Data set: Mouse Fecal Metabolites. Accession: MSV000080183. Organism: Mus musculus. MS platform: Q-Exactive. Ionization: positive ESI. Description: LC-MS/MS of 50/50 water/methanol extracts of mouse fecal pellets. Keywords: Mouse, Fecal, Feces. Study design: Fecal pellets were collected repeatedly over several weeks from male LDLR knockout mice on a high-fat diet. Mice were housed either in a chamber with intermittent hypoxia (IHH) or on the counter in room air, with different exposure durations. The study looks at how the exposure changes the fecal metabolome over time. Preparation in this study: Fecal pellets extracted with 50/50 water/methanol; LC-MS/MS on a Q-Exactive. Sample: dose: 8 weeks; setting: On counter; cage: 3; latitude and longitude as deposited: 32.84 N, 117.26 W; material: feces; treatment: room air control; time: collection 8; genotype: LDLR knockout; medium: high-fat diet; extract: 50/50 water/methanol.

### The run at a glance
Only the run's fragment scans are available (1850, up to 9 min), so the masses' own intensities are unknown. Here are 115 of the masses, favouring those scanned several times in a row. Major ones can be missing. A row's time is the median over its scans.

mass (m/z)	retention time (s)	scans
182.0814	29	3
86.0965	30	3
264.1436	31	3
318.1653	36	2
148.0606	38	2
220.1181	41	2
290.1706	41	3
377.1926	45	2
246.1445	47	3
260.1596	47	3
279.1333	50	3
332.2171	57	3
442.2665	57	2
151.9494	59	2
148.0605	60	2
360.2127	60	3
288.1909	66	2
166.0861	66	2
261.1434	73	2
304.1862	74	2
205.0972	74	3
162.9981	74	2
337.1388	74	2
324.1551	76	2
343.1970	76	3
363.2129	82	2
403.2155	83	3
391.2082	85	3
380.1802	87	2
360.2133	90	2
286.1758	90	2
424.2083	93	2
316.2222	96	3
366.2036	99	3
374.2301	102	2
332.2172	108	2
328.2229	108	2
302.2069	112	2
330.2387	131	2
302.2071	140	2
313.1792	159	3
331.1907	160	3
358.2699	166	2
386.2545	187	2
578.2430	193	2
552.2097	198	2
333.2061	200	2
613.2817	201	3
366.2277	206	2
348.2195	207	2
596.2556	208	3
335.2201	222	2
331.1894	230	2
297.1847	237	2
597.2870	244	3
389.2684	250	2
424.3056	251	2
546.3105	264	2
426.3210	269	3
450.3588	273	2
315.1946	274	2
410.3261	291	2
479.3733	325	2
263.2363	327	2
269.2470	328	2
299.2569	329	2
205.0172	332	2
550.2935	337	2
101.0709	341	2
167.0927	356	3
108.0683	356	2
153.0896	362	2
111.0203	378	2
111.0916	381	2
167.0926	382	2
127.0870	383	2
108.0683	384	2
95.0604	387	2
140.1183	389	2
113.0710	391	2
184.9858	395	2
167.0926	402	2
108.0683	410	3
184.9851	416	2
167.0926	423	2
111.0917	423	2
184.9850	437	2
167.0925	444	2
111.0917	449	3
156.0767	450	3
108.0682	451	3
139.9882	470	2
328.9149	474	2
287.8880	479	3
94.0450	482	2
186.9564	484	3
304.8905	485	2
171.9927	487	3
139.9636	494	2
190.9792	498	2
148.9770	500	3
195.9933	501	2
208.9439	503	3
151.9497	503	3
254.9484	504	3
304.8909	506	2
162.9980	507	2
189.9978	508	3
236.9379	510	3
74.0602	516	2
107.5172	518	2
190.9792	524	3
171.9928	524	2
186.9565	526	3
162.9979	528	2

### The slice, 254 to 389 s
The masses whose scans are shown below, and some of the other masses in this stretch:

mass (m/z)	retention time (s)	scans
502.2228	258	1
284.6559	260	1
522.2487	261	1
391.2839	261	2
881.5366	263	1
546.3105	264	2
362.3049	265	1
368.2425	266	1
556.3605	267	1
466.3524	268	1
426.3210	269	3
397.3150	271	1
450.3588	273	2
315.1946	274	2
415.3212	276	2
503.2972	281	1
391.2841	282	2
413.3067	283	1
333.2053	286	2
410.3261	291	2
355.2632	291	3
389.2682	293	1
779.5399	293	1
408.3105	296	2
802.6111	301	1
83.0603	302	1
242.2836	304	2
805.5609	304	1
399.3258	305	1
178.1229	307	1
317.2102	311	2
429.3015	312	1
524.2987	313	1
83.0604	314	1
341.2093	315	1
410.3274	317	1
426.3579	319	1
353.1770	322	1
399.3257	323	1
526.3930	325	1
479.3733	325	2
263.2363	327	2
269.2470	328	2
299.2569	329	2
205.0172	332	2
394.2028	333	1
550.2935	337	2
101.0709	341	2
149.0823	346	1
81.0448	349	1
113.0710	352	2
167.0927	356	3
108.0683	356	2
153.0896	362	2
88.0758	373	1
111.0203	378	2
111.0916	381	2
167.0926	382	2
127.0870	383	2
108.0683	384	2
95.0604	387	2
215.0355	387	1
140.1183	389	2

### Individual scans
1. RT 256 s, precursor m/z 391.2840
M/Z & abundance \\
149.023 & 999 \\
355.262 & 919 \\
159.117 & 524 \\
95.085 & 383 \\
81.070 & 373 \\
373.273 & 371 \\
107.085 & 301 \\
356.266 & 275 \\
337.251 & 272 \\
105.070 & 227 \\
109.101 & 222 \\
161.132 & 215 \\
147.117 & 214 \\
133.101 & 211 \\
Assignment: Ion formula C24H39O4+; adduct and structure open.

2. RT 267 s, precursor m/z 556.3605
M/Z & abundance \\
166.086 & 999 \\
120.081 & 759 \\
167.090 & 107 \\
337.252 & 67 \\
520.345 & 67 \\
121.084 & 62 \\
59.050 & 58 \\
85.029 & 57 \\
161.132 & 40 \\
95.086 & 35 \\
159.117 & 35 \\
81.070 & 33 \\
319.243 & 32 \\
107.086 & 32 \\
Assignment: Assigned product ions: 337.252 C24H33O+, 166.086 C9H12NO2+, 120.081 C8H10N+. Phe-CA, CC(CCC(=O)NC(Cc1ccccc1)C(=O)O)C1CCC2C3C(O)CC4CC(O)CCC4(C)C3CC(O)C12C or a close isomer (C33H49NO6, [M+H]+).

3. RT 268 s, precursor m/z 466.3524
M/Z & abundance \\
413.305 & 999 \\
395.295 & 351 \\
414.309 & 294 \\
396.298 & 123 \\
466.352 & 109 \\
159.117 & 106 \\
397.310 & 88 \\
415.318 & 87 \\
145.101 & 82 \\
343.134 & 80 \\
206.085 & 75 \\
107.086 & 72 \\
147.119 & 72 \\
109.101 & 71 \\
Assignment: Fragment formulas: 413.305 C27H41O3+, 395.295 C27H39O2+, 159.117 C12H15+, 145.101 C11H13+. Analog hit: ChenoDeoxyCholic acid | CC(CCC(=O)O)C1CCC2C3C(O)CC4CC(O)CCC4(C)C3CCC12C | [M+NH4]+ | delta +56.0262 | +C3H4O. So [M+NH4]+ of C27H44O5. The scaffold is a hypothesis.

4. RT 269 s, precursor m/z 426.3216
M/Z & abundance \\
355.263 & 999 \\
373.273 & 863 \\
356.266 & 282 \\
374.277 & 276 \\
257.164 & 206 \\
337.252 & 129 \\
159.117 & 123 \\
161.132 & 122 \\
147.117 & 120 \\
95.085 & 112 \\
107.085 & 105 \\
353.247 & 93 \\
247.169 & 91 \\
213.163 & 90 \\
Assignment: Tentative: cholic acid (C24H40O5, [M+NH4]+), CC(CCC(=O)O)C1CCC2C3C(O)CC4CC(O)CCC4(C)C3CC(O)C12C, or a close isomer.

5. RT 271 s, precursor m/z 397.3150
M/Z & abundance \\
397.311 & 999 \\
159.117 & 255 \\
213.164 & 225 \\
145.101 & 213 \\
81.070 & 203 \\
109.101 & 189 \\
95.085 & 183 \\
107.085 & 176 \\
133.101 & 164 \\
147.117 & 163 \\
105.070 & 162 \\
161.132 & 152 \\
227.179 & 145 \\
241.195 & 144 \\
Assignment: Fragments with one fitting formula: 159.117 C12H15+, 145.101 C11H13+, 109.101 C8H13+, 95.085 C7H11+, 81.070 C6H9+.

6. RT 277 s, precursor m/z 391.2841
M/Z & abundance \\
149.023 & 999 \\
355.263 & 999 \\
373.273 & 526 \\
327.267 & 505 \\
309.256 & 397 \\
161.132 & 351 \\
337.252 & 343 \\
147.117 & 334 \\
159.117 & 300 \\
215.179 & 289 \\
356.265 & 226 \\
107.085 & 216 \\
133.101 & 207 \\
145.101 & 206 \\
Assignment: Ion formula C24H39O4+; adduct and structure open.

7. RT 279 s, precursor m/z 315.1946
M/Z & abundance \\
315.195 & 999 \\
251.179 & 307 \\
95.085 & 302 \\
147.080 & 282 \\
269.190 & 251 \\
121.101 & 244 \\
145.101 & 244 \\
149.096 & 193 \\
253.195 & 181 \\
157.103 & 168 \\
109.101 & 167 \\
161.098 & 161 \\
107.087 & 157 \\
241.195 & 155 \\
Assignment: Fragments: 251.179 C19H23+, 95.085 C7H11+. Ion formula C20H27O3+; adduct and structure open.

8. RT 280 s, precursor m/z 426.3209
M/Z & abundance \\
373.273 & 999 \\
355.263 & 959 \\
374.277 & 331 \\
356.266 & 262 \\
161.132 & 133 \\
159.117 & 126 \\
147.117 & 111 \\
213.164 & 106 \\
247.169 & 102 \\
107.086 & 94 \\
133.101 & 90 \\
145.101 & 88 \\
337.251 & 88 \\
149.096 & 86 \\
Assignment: Assigned product ions: 373.273 C24H37O3+, 355.263 C24H35O2+, 161.132 C12H17+. cholic acid, CC(CCC(=O)O)C1CCC2C3C(O)CC4CC(O)CCC4(C)C3CC(O)C12C or a close isomer (C24H40O5, [M+NH4]+).
Possible structures for C24H40O5 [M+NH4]+ (probability): cholic acid, CC(CCC(=O)O)C1CCC2C3C(O)CC4CC(O)CCC4(C)C3CC(O)C12C, p=45%; Muricholic acid, CC(CCC(=O)O)C1CCC2C3C(O)C(O)C4CC(O)CCC4(C)C3CCC12C, p=10%; CC(CCC(=O)O)C1C(O)CC2C3C(O)CC4CCCCC4(C)C3CC(O)C21C, p=7%; CC(CCC(=O)O)C1CC(O)C2C3CCC4CC(O)CCC4(C)C3C(O)CC12C, p=5%; 1,3,12-Trihydroxycholan-24-oic acid, CC(CCC(=O)O)C1CCC2C3CCC4CC(O)CC(O)C4(C)C3CC(O)C12C, p=4%; other, p=29%

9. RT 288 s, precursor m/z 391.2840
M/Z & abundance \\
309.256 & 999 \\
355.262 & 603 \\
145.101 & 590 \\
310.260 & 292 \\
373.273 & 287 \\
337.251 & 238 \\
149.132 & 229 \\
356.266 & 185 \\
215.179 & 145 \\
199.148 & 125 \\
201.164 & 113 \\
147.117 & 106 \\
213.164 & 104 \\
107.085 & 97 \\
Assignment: The precursor loses H4O2 (two waters) to 355.262. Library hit: 12-Ketolithocholic acid; C24H38O4; [M+H]+; CC(CCC(=O)O)C1CCC2C3CCC4CC(O)CCC4(C)C3CC(=O)C12C.

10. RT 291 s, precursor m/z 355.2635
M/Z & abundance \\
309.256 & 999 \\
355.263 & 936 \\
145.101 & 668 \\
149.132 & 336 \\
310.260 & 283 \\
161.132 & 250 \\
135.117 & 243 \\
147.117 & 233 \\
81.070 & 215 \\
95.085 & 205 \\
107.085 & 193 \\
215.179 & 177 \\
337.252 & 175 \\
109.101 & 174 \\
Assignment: Ion formula C24H35O2+; adduct and structure open. Class: Steroids and steroid derivatives. May be an in-source fragment.

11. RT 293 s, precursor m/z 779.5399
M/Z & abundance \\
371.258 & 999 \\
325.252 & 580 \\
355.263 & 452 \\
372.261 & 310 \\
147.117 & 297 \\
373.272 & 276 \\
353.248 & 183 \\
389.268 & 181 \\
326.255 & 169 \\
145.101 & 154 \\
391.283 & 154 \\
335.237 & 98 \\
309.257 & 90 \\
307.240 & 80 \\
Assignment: Fragments with one fitting formula: 147.117 C11H15+, 145.101 C11H13+.

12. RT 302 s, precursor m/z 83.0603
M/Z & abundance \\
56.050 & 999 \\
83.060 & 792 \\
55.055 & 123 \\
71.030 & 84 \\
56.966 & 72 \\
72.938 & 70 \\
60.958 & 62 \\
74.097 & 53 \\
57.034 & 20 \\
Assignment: Likely formula C4H6N2 ([M+H]+, ion C4H7N2+).
Possible structures for C4H6N2 [M+H]+ (probability): Fomepizole, Cc1cn[nH]c1, p=48%; 4-methylimidazole, Cc1cnc[nH]1, p=6%; other, p=46%

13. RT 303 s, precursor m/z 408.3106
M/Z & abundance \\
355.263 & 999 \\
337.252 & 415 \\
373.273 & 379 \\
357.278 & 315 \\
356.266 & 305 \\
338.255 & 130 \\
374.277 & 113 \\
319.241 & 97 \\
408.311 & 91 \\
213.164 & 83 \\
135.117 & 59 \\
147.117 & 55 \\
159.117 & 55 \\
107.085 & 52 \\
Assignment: Ion formula C24H42NO4+; adduct and structure open.

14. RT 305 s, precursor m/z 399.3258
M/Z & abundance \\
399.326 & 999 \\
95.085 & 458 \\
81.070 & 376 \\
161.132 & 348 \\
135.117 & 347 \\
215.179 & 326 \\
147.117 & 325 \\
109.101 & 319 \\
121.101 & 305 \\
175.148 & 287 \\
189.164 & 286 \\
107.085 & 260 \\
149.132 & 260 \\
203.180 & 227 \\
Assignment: Assigned product ions: 215.179 C16H23+, 161.132 C12H17+, 147.117 C11H15+, 135.117 C10H15+, 95.085 C7H11+, 81.070 C6H9+. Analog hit: ChenoDeoxyCholic acid | CC(CCC(=O)O)C1CCC2C3C(O)CC4CC(O)CCC4(C)C3CCC12C | [M+H-2H2O]+ | delta +42.0470 | +C3H6. That gives C27H43O2+.

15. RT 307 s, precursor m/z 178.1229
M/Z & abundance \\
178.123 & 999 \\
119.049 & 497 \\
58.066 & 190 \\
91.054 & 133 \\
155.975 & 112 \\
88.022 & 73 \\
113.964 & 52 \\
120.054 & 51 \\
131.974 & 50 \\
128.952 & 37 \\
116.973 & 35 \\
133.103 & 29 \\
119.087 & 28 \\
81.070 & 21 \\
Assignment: Ion formula C11H16NO+; adduct and structure open.
Possible structures for C11H16NO [M]+ (probability): (2-formylphenyl)methyl-trimethylazanium, C[N+](C)(C)Cc1ccccc1C=O, p=14%; trimethyl(phenacyl)azanium, C[N+](C)(C)CC(=O)c1ccccc1, p=14%; (3-formylphenyl)methyl-trimethylazanium, C[N+](C)(C)Cc1cccc(C=O)c1, p=11%; (4-formylphenyl)methyl-trimethylazanium, C[N+](C)(C)Cc1ccc(C=O)cc1, p=7%; other, p=54%

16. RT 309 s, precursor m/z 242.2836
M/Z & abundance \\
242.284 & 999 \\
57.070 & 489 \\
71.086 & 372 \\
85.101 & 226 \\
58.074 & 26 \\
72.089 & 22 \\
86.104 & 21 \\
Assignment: Ion formula C16H36N+; adduct and structure open.

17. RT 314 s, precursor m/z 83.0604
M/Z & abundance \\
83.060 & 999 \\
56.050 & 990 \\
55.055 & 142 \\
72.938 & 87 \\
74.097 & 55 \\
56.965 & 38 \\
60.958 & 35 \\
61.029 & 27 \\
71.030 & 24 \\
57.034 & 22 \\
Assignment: Likely formula C4H6N2 ([M+H]+, ion C4H7N2+).
Possible structures for C4H6N2 [M+H]+ (probability): Fomepizole, Cc1cn[nH]c1, p=48%; 4-methylimidazole, Cc1cnc[nH]1, p=6%; other, p=46%

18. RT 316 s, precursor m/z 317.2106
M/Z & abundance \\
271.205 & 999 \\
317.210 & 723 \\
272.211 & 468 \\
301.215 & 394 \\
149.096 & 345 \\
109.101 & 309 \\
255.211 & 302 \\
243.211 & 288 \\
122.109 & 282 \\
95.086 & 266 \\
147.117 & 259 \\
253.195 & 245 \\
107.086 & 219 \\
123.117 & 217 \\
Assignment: Ion formula C20H29O3+; adduct and structure open.
Possible structures (probability): Gibberellin A12 aldehyde, C=C1CC23CC1CCC2C1(C)CCCC(C)(C(=O)O)C1C3C=O as [M+H]+, p=25%; C=CC1(C)CCC2=C(CCC3C(C)(C(=O)O)CCCC23C)C1=O as [M+H]+, p=10%; CC(C)C1(O)C=C2C(=O)CC3C(C)(C(=O)O)CCCC3(C)C2CC1 as [M+H-H2O]+, p=7%; 7-oxo-13-epi-pimara-8,15-dien-18-oic acid, C=CC1(C)CCC2=C(C1)C(=O)CC1C(C)(C(=O)O)CCCC21C as [M+H]+, p=7%; C=C1C(=O)C23CCC4C(C)(C(=O)O)CCCC4(C)C2CCC1C3 as [M+H]+, p=7%; other, p=44%

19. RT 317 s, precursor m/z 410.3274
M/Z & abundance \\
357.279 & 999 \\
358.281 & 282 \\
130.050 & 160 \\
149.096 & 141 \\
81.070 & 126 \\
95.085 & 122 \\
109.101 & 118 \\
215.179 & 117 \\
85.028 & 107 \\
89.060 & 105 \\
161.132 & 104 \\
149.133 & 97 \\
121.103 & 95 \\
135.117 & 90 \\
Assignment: Fragments: 357.279 C24H37O2+, 95.085 C7H11+, 81.070 C6H9+. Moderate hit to ChenoDeoxyCholic acid, CC(CCC(=O)O)C1CCC2C3C(O)CC4CC(O)CCC4(C)C3CCC12C; C24H40O4 as [M+NH4]+. The formula is firmer than the structure. Ambiguous: Deoxycholic acid (CC(CCC(=O)O)C1CCC2C3CCC4CC(O)CCC4(C)C3CC(O)C12C) fits too.

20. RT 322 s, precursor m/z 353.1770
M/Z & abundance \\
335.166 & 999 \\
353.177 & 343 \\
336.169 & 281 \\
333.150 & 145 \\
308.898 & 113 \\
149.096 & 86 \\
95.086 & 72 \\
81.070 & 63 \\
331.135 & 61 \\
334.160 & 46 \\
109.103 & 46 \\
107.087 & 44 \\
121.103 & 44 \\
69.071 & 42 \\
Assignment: Peaks explained: 335.166 C20H20FN4+, 149.096 C10H13O+, 121.103 C6H14FO+, 107.087 C5H12FO+, 95.086 C7H11+, 81.070 C6H9+. Best formula C20H21FN4O as [M+H]+; not identified further.

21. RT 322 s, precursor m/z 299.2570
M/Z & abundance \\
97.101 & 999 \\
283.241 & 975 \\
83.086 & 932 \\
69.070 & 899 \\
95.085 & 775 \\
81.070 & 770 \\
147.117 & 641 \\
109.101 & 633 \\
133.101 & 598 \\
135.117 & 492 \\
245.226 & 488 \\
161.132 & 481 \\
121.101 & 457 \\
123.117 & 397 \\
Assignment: Ion formula C18H35O3+; adduct and structure open.

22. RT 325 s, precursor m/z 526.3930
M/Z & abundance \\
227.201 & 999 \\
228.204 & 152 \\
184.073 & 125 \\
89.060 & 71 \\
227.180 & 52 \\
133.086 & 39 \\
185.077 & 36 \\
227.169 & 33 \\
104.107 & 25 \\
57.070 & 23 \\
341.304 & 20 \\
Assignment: [M+NH4]+ of C26H52O9; probably CCCCCCCCCCCC(=O)OCCOCCOCCOCCOCCOCCOCCO or a near isomer.

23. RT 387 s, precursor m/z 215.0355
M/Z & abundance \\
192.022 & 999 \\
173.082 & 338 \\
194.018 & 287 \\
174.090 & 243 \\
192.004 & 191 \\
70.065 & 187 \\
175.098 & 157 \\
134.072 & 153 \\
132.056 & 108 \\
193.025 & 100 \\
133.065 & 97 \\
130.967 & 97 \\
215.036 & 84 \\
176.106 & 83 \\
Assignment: Unknown.

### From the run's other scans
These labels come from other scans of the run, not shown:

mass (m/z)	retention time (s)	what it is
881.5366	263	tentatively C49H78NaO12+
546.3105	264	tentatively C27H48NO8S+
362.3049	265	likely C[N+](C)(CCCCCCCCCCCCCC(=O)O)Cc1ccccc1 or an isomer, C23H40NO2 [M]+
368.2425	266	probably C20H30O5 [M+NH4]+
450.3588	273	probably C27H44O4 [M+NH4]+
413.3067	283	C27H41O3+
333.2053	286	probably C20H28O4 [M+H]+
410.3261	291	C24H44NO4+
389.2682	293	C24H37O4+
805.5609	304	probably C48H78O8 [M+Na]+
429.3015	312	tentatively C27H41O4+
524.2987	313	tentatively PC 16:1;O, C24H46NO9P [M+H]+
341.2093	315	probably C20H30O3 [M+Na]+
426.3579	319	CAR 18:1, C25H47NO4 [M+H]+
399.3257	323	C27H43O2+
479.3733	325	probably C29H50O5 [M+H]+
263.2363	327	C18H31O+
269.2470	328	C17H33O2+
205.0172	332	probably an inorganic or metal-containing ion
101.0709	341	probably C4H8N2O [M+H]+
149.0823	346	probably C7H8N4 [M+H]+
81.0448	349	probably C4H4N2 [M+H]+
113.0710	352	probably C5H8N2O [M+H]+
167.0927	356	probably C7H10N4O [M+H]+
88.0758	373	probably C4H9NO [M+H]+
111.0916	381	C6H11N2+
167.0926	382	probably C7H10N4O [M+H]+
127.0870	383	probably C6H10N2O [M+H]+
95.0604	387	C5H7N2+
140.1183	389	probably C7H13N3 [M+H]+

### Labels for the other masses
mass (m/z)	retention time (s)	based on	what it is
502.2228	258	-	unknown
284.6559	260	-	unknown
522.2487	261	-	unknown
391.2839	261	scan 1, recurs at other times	C24H39O4+ (perhaps background, or a peak's tail)
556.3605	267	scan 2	Phe-CA or an isomer, C33H49NO6 [M+H]+
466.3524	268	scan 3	probably C27H44O5 [M+NH4]+
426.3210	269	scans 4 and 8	cholic acid or an isomer, C24H40O5 [M+NH4]+
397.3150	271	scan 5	unknown
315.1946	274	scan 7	C20H27O3+
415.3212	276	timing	probably [M+H-H2O]+ of the molecule that gives 450.3588 (C27H44O4)
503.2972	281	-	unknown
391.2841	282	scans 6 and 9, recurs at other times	putatively 12-Ketolithocholic acid, C24H38O4 [M+H]+ (perhaps background, or a peak's tail)
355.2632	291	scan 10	C24H35O2+
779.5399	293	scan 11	unknown
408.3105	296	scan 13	C24H42NO4+
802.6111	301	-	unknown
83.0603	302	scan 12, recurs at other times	probably C4H6N2 [M+H]+ (perhaps background, or a peak's tail)
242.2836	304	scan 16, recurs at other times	C16H36N+ (perhaps background, or a peak's tail)
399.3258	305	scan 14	C27H43O2+
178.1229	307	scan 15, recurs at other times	C11H16NO+ (perhaps background, or a peak's tail)
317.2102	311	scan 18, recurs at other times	C20H29O3+ (perhaps background, or a peak's tail)
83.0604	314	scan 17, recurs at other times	probably C4H6N2 [M+H]+ (perhaps background, or a peak's tail)
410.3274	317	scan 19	tentatively ChenoDeoxyCholic acid or an isomer, C24H40O4 [M+NH4]+
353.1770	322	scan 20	probably C20H21FN4O [M+H]+
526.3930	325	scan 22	likely CCCCCCCCCCCC(=O)OCCOCCOCCOCCOCCOCCOCCO or an isomer, C26H52O9 [M+NH4]+, usually a lab contaminant
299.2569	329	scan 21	C18H35O3+
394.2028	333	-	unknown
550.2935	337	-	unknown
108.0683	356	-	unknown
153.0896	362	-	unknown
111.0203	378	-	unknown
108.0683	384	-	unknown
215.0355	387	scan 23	unknown

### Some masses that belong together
- At 273 s, 2 masses probably come from one molecule, C27H44O4: 450.3588 [M+NH4]+ and 415.3212 [M+H-H2O]+.